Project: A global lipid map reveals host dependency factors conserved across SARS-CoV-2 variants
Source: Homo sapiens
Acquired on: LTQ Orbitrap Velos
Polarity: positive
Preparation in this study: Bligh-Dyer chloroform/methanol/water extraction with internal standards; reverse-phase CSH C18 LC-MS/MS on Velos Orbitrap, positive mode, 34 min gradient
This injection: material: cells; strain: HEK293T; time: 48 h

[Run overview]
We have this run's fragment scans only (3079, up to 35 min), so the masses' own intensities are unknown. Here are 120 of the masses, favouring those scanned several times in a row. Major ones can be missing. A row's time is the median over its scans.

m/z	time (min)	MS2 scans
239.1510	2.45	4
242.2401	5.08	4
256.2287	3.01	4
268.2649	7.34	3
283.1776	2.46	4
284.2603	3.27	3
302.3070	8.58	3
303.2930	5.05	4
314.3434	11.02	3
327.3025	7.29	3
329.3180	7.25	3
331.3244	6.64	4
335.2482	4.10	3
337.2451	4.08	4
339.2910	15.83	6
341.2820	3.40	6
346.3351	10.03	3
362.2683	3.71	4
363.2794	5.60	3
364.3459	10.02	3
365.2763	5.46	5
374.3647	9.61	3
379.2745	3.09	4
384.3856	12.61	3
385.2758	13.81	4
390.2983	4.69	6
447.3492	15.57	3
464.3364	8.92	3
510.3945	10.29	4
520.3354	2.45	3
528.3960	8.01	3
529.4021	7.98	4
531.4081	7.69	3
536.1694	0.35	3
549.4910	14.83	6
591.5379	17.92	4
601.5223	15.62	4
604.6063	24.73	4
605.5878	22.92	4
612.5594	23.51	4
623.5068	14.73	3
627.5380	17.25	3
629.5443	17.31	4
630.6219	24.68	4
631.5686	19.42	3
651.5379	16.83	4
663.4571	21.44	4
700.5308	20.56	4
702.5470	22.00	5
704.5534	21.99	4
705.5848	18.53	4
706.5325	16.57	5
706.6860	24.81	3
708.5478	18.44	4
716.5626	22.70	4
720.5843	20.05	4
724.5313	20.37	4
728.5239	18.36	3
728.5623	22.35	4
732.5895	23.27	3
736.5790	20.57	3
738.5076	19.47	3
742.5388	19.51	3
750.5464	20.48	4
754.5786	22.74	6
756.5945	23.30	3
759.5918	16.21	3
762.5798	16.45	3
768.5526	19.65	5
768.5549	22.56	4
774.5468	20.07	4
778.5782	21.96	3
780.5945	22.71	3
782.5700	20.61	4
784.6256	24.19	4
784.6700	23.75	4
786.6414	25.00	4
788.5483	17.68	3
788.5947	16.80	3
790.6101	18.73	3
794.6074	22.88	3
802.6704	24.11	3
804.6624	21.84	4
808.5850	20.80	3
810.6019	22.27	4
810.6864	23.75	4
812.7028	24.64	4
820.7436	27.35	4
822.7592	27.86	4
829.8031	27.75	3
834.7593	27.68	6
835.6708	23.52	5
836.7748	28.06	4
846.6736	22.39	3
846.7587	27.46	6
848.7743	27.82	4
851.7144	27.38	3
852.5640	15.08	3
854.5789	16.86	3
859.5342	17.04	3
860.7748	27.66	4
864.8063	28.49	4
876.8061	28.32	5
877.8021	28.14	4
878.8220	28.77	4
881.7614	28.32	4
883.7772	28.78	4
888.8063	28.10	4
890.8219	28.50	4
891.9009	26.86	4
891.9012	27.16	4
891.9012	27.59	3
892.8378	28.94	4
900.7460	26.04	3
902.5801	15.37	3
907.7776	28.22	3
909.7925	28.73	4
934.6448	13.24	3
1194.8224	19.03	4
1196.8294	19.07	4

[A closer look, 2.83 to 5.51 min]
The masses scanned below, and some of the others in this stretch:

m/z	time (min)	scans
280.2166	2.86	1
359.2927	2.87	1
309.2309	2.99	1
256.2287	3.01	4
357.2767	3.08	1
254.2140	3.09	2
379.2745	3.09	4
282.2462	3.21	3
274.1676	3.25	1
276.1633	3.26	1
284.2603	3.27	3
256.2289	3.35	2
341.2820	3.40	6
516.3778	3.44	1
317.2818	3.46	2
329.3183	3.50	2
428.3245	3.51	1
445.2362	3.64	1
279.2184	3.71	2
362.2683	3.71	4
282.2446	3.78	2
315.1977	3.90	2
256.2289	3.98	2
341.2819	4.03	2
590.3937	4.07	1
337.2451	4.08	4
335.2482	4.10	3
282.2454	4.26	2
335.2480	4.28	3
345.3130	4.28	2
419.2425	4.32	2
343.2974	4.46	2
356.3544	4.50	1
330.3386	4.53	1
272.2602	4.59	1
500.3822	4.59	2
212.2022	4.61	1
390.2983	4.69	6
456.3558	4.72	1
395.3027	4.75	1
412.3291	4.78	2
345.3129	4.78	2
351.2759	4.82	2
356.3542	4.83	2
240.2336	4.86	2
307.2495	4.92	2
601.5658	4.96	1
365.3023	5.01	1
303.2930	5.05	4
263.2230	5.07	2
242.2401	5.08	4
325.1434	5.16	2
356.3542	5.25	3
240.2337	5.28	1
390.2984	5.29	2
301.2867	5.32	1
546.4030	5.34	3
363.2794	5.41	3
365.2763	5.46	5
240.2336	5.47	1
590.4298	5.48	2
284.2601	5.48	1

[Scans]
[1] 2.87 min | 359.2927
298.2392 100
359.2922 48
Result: Formula candidates: C19H39N2O4+ 0.41. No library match.

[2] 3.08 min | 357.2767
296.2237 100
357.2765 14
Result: Composition C19H37N2O4+; not identified further.
Peak formulas, by exact mass:
  296.2237 = C17H30NO3+
  357.2765 = precursor

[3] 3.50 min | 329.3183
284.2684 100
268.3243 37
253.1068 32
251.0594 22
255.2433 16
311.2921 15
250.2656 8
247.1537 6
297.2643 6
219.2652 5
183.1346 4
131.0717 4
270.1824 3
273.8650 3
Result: Ion formula probably C19H41N2O2+. A better scan would help confirm this.

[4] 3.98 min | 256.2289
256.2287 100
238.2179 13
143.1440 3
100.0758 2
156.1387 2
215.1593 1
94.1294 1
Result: Ion formula probably C15H30NO2+.
Peak formulas, by exact mass:
  100.0758 = C5H10NO+
  143.1440 = C9H19O+
  156.1387 = C9H18NO+
  238.2179 = C15H28NO+
  256.2287 = precursor

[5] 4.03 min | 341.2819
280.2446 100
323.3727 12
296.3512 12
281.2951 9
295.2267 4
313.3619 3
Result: Ion formula probably C19H37N2O3+. A better scan would help confirm this. Much of the strong signal is not assigned to this ion.

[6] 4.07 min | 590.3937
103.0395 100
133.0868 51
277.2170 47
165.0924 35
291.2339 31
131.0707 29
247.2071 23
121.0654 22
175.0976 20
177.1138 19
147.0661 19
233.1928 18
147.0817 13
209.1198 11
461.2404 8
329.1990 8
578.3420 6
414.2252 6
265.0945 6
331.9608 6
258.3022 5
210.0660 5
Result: C30H56NO10+; most likely C30H52O10 as [M+NH4]+. No structure assigned.
Candidates for C30H52O10 [M+NH4]+, with the chance of each:
  0.20 CC(C)(C)CC(C)(C)c1ccc(OCCOCCOCCOCCOCCOCCOCCOCC(=O)O)cc1 (in silico)
  0.08 CCCCCCCCc1ccc(OCCOCCOCCOCCOCCOCCOCCOCC(=O)O)cc1
  0.72 not listed
Peak formulas, by exact mass:
  103.0395 = C4H7O3+
  121.0654 = C8H9O+
  131.0707 = C6H11O3+
  133.0868 = C6H13O3+
  147.0661 = C6H11O4+
  147.0817 = C10H11O+
  165.0924 = C10H13O2+
  175.0976 = C8H15O4+
  177.1138 = C8H17O4+
  247.2071 = C17H27O+
  277.2170 = C18H29O2+
  291.2339 = C19H31O2+
  461.2404 = C22H37O10+

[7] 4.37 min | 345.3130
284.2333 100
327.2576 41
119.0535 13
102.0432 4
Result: Ion formula probably C19H41N2O3+. A better scan would help confirm this.

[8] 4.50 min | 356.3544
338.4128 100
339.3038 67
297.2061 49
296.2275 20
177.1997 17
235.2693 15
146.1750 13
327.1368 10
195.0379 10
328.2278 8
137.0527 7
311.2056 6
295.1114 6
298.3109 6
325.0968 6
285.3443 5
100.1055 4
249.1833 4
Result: Ion formula probably C22H46NO2+. Much of the strong signal is not assigned to this ion.

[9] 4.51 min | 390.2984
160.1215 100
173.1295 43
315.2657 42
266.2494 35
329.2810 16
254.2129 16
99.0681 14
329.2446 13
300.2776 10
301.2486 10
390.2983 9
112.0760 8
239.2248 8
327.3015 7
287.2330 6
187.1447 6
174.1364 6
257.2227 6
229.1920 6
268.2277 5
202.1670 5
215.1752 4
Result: Losses from the precursor: C2H5NO2 to 315.2657. Fragments with one fitting formula: 174.1364 C6H16N5O+, 173.1295 C8H17N2O2+, 112.0760 C6H10NO+. Formula candidates: C19H40N3O5+ 0.46. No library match.

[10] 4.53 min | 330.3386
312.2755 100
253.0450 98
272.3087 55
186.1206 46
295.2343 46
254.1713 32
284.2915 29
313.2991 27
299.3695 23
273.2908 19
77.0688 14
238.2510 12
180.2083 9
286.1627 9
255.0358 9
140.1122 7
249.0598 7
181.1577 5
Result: Ion formula probably C20H44NO2+. Much of the strong signal is not assigned to this ion.

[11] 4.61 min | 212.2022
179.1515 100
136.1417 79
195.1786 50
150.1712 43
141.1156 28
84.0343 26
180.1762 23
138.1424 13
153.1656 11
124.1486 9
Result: Ion formula probably C13H26NO+. A better scan would help confirm this. Much of the strong signal is not assigned to this ion.

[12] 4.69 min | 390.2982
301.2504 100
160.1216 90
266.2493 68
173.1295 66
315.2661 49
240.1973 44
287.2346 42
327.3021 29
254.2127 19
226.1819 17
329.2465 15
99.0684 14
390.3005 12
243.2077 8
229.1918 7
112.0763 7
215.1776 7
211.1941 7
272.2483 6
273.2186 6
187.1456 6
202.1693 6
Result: Losses from the precursor: C2H5NO2 to 315.2661. Formula candidates: C19H40N3O5+ 0.51. If C19H40N3O5+: peaks explained: 329.2465 C17H33N2O4+, 315.2661 C17H35N2O3+, 301.2504 C16H33N2O3+, 287.2346 C15H31N2O3+, 273.2186 C14H29N2O3+, 266.2493 C17H32NO+, 254.2127 C15H28NO2+, 243.2077 C13H27N2O2+, 240.1973 C14H26NO2+, 229.1918 C12H25N2O2+, 226.1819 C13H24NO2+, 215.1776 C11H23N2O2+, 187.1456 C9H19N2O2+, 173.1295 C8H17N2O2+, 112.0763 C6H10NO+. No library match.

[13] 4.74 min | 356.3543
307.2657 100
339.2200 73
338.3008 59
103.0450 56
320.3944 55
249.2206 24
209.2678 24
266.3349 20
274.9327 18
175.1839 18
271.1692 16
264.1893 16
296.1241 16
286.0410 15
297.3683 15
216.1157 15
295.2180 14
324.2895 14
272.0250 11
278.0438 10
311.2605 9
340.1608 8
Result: Ion formula probably C22H46NO2+. Much of the strong signal is not assigned to this ion.

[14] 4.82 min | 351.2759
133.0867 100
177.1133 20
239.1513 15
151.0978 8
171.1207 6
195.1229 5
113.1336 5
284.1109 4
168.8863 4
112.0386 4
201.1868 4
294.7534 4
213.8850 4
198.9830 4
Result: Tentatively 3,6,9,12,15-Pentaoxatricosan-1-ol, CCCCCCCCOCCOCCOCCOCCOCCO (C18H38O6, [M+H]+). Class: Organooxygen compounds.
Candidates for C18H38O6 [M+H]+, with the chance of each:
  0.70 3,6,9,12,15-Pentaoxatricosan-1-ol, CCCCCCCCOCCOCCOCCOCCOCCO
  0.30 not listed
Peak formulas, by exact mass:
  113.1336 = C8H17+
  133.0867 = C6H13O3+
  151.0978 = C6H15O4+
  177.1133 = C8H17O4+
  195.1229 = C8H19O5+
  239.1513 = C10H23O6+

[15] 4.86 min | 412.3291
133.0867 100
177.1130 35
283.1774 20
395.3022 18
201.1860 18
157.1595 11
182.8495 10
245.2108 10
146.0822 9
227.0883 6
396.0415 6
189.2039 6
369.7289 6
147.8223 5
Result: Tentatively CCCCCCCCOCCOCCOCCOCCOCCOCCO (C20H42O7, [M+NH4]+). Class: Organooxygen compounds.
Candidates for C20H42O7 [M+NH4]+, with the chance of each:
  0.52 CCCCCCCCOCCOCCOCCOCCOCCOCCO
  0.48 not listed
Peak formulas, by exact mass:
  133.0867 = C6H13O3+
  157.1595 = C10H21O+
  177.1130 = C8H17O4+
  201.1860 = C12H25O2+
  283.1774 = C12H27O7+
  395.3022 = C20H43O7+

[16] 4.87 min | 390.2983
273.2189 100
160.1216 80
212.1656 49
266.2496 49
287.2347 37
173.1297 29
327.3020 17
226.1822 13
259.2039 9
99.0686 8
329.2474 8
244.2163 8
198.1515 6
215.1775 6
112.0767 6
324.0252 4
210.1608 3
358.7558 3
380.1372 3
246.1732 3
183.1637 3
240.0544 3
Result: Fragments with one fitting formula: 173.1297 C8H17N2O2+, 112.0767 C6H10NO+. Formula candidates: C19H40N3O5+ 0.48. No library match.

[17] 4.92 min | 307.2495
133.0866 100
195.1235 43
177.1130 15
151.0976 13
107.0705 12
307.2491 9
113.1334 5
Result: [M+H]+ of C16H34O5, probably CCCCCCCCOCCOCCOCCOCCO. Class: Organooxygen compounds.
Candidates for C16H34O5 [M+H]+, with the chance of each:
  0.82 CCCCCCCCOCCOCCOCCOCCO
  0.18 not listed
Peak formulas, by exact mass:
  107.0705 = C4H11O3+ (*OCCOCCO)
  113.1334 = C8H17+ (*CCCCCCCC)
  133.0866 = C6H13O3+ (*CCOCCOCCO)
  151.0976 = C6H15O4+ (*OCCOCCOCCO)
  177.1130 = C8H17O4+ (*CCOCCOCCOCCO)
  195.1235 = C8H19O5+ (*OCCOCCOCCOCCO)
  307.2491 = precursor

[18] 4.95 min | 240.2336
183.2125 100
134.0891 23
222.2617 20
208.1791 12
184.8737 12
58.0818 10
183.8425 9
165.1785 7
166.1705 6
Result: Ion formula probably C15H30NO+.
Peak formulas, by exact mass:
  183.2125 = C13H27+

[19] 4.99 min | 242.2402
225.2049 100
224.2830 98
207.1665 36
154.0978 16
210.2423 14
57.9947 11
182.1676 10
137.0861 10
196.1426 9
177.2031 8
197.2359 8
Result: Ion formula probably C15H30NO+. What was isolated is the M+2 isotope of that ion.

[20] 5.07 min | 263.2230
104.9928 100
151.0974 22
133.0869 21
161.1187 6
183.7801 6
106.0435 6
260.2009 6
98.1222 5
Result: Composition C14H31O4+; not identified further. A better scan would help confirm this. Much of the strong signal is not assigned to this ion.

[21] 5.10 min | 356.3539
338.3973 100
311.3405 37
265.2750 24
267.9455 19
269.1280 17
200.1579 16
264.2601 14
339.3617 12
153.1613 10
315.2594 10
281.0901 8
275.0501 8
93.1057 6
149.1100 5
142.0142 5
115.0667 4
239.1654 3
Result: Ion formula probably C22H46NO2+. Much of the strong signal is not assigned to this ion.

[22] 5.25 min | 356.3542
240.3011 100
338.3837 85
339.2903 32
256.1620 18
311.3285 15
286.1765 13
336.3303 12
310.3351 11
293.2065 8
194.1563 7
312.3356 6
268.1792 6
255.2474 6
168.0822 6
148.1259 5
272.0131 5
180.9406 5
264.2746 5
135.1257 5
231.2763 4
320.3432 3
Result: Ion formula probably C22H46NO2+. Much of the strong signal is not assigned to this ion.

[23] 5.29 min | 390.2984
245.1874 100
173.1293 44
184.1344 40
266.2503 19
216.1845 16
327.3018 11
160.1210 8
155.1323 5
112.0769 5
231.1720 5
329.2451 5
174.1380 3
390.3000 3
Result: Formula candidates: C19H40N3O5+ 0.60. If C19H40N3O5+: assigned ions: 329.2451 C17H33N2O4+, 266.2503 C17H32NO+, 245.1874 C12H25N2O3+, 231.1720 C11H23N2O3+, 184.1344 C10H18NO2+, 173.1293 C8H17N2O2+, 112.0769 C6H10NO+. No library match.

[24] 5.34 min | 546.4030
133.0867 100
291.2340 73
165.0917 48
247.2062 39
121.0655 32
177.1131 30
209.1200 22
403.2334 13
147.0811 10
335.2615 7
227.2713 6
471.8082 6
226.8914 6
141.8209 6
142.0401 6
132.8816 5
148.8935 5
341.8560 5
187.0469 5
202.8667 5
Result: [M+NH4]+ of C29H52O8; a weak lead is CCCCCCCCCc1ccc(OCCOCCOCCOCCOCCOCCOCCO)cc1 or something close to it.
Candidates for C29H52O8 [M+NH4]+, with the chance of each:
  0.21 CCCCCCCCCc1ccc(OCCOCCOCCOCCOCCOCCOCCO)cc1
  0.17 CCCCCCC(C)(C)c1ccc(OCCOCCOCCOCCOCCOCCOCCO)cc1
  0.62 not listed
Peak formulas, by exact mass:
  121.0655 = C8H9O+
  147.0811 = C10H11O+
  165.0917 = C10H13O2+
  187.0469 = C4H11O8+
  247.2062 = C17H27O+
  291.2340 = C19H31O2+

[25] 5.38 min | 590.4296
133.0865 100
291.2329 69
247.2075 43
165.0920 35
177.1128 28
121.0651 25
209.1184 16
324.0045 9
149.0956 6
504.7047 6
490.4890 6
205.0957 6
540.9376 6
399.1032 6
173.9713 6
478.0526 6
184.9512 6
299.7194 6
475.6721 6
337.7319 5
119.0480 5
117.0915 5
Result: [M+NH4]+ of C31H56O9; a weak lead is CCCCCCCCCc1ccc(OCCOCCOCCOCCOCCOCCOCCOCCO)cc1 or something close to it.
Candidates for C31H56O9 [M+NH4]+, with the chance of each:
  0.29 CCCCCCCCCc1ccc(OCCOCCOCCOCCOCCOCCOCCOCCO)cc1
  0.04 CCC(C)CCC(CC)c1ccc(OCCOCCOCCOCCOCCOCCOCCOCCO)cc1
  0.04 CCCCCCC(C)(C)c1ccc(OCCOCCOCCOCCOCCOCCOCCOCCO)cc1
  0.03 CCCCC(CCCC)c1ccc(OCCOCCOCCOCCOCCOCCOCCOCCO)cc1
  0.60 not listed
Peak formulas, by exact mass:
  117.0915 = C6H13O2+
  121.0651 = C8H9O+
  165.0920 = C10H13O2+
  209.1184 = C12H17O3+
  247.2075 = C17H27O+
  291.2329 = C19H31O2+

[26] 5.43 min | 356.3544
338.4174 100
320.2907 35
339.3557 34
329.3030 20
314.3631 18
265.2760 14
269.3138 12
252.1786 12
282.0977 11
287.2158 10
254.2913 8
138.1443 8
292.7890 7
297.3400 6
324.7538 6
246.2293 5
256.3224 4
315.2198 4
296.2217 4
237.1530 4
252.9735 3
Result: Ion formula probably C22H46NO2+. Much of the strong signal is not assigned to this ion.

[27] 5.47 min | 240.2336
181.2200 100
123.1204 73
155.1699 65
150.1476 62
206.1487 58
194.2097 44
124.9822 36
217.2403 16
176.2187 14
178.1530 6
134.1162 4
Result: Ion formula probably C15H30NO+. A better scan would help confirm this. Much of the strong signal is not assigned to this ion.

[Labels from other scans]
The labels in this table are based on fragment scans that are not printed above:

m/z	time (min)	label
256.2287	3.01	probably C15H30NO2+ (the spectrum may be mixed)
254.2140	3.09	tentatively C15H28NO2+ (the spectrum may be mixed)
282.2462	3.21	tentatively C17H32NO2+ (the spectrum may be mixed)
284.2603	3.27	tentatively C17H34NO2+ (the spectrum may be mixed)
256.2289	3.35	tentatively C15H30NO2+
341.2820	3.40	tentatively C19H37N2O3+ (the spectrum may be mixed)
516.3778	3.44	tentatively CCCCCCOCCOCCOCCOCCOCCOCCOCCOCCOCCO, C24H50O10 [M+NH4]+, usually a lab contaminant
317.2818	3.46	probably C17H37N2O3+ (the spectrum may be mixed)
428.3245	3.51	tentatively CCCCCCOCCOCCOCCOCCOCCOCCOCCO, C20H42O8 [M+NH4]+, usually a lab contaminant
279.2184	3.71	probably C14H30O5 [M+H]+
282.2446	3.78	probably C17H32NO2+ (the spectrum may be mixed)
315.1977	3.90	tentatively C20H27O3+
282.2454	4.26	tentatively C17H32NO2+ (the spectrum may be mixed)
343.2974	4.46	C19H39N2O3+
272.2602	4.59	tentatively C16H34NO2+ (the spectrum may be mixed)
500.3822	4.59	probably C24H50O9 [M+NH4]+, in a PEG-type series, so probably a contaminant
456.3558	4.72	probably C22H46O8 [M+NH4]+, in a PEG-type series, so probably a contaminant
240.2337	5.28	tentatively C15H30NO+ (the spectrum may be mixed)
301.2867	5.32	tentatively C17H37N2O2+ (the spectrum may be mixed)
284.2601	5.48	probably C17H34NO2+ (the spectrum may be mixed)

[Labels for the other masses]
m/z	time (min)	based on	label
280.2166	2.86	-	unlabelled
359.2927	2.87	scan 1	unlabelled
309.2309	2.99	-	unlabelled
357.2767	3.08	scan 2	C19H37N2O4+
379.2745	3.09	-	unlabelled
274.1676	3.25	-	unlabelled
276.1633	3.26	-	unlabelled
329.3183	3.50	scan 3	tentatively C19H41N2O2+
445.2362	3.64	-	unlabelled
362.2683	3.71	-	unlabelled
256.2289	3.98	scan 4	tentatively C15H30NO2+
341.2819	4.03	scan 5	tentatively C19H37N2O3+ (the spectrum may be mixed)
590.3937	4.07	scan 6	probably C30H52O10 [M+NH4]+
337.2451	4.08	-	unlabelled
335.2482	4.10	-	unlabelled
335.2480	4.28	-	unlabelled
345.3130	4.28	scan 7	tentatively C19H41N2O3+
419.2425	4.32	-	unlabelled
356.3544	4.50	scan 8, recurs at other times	tentatively C22H46NO2+ (the spectrum may be mixed) (perhaps background, or a peak's tail)
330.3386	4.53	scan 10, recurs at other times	tentatively C20H44NO2+ (the spectrum may be mixed) (perhaps background, or a peak's tail)
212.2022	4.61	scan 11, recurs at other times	tentatively C13H26NO+ (the spectrum may be mixed) (perhaps background, or a peak's tail)
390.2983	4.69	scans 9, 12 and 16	unlabelled
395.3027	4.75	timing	probably [M+H]+ of the molecule that gives 412.3291 (tentatively CCCCCCCCOCCOCCOCCOCCOCCOCCO), usually a lab contaminant
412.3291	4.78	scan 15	tentatively CCCCCCCCOCCOCCOCCOCCOCCOCCO, C20H42O7 [M+NH4]+, usually a lab contaminant
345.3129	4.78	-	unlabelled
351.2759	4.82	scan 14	tentatively 3,6,9,12,15-Pentaoxatricosan-1-ol, C18H38O6 [M+H]+, usually a lab contaminant
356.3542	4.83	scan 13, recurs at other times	tentatively C22H46NO2+ (the spectrum may be mixed) (perhaps background, or a peak's tail)
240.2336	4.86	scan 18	tentatively C15H30NO+
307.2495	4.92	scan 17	likely CCCCCCCCOCCOCCOCCOCCO, C16H34O5 [M+H]+, usually a lab contaminant
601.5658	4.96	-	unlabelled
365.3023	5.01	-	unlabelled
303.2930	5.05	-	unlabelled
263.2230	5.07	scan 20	probably C14H31O4+ (the spectrum may be mixed)
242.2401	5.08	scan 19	perhaps an isotope peak of C15H30NO+
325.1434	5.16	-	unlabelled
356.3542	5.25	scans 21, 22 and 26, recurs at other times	tentatively C22H46NO2+ (the spectrum may be mixed) (perhaps background, or a peak's tail)
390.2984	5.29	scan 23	unlabelled
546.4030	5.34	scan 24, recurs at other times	tentatively CCCCCCCCCc1ccc(OCCOCCOCCOCCOCCOCCOCCO)cc1 or an isomer, C29H52O8 [M+NH4]+, usually a lab contaminant (perhaps background, or a peak's tail)
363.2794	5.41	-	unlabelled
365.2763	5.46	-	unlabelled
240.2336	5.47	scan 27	tentatively C15H30NO+ (the spectrum may be mixed)
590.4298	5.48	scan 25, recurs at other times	tentatively CCCCCCCCCc1ccc(OCCOCCOCCOCCOCCOCCOCCOCCO)cc1 or an isomer, C31H56O9 [M+NH4]+, usually a lab contaminant (perhaps background, or a peak's tail)

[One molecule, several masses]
- At 4.78 min, 2 masses probably come from one molecule, tentatively CCCCCCCCOCCOCCOCCOCCOCCOCCO (C20H42O7), usually a lab contaminant: 412.3291 [M+NH4]+ and 395.3027 [M+H]+.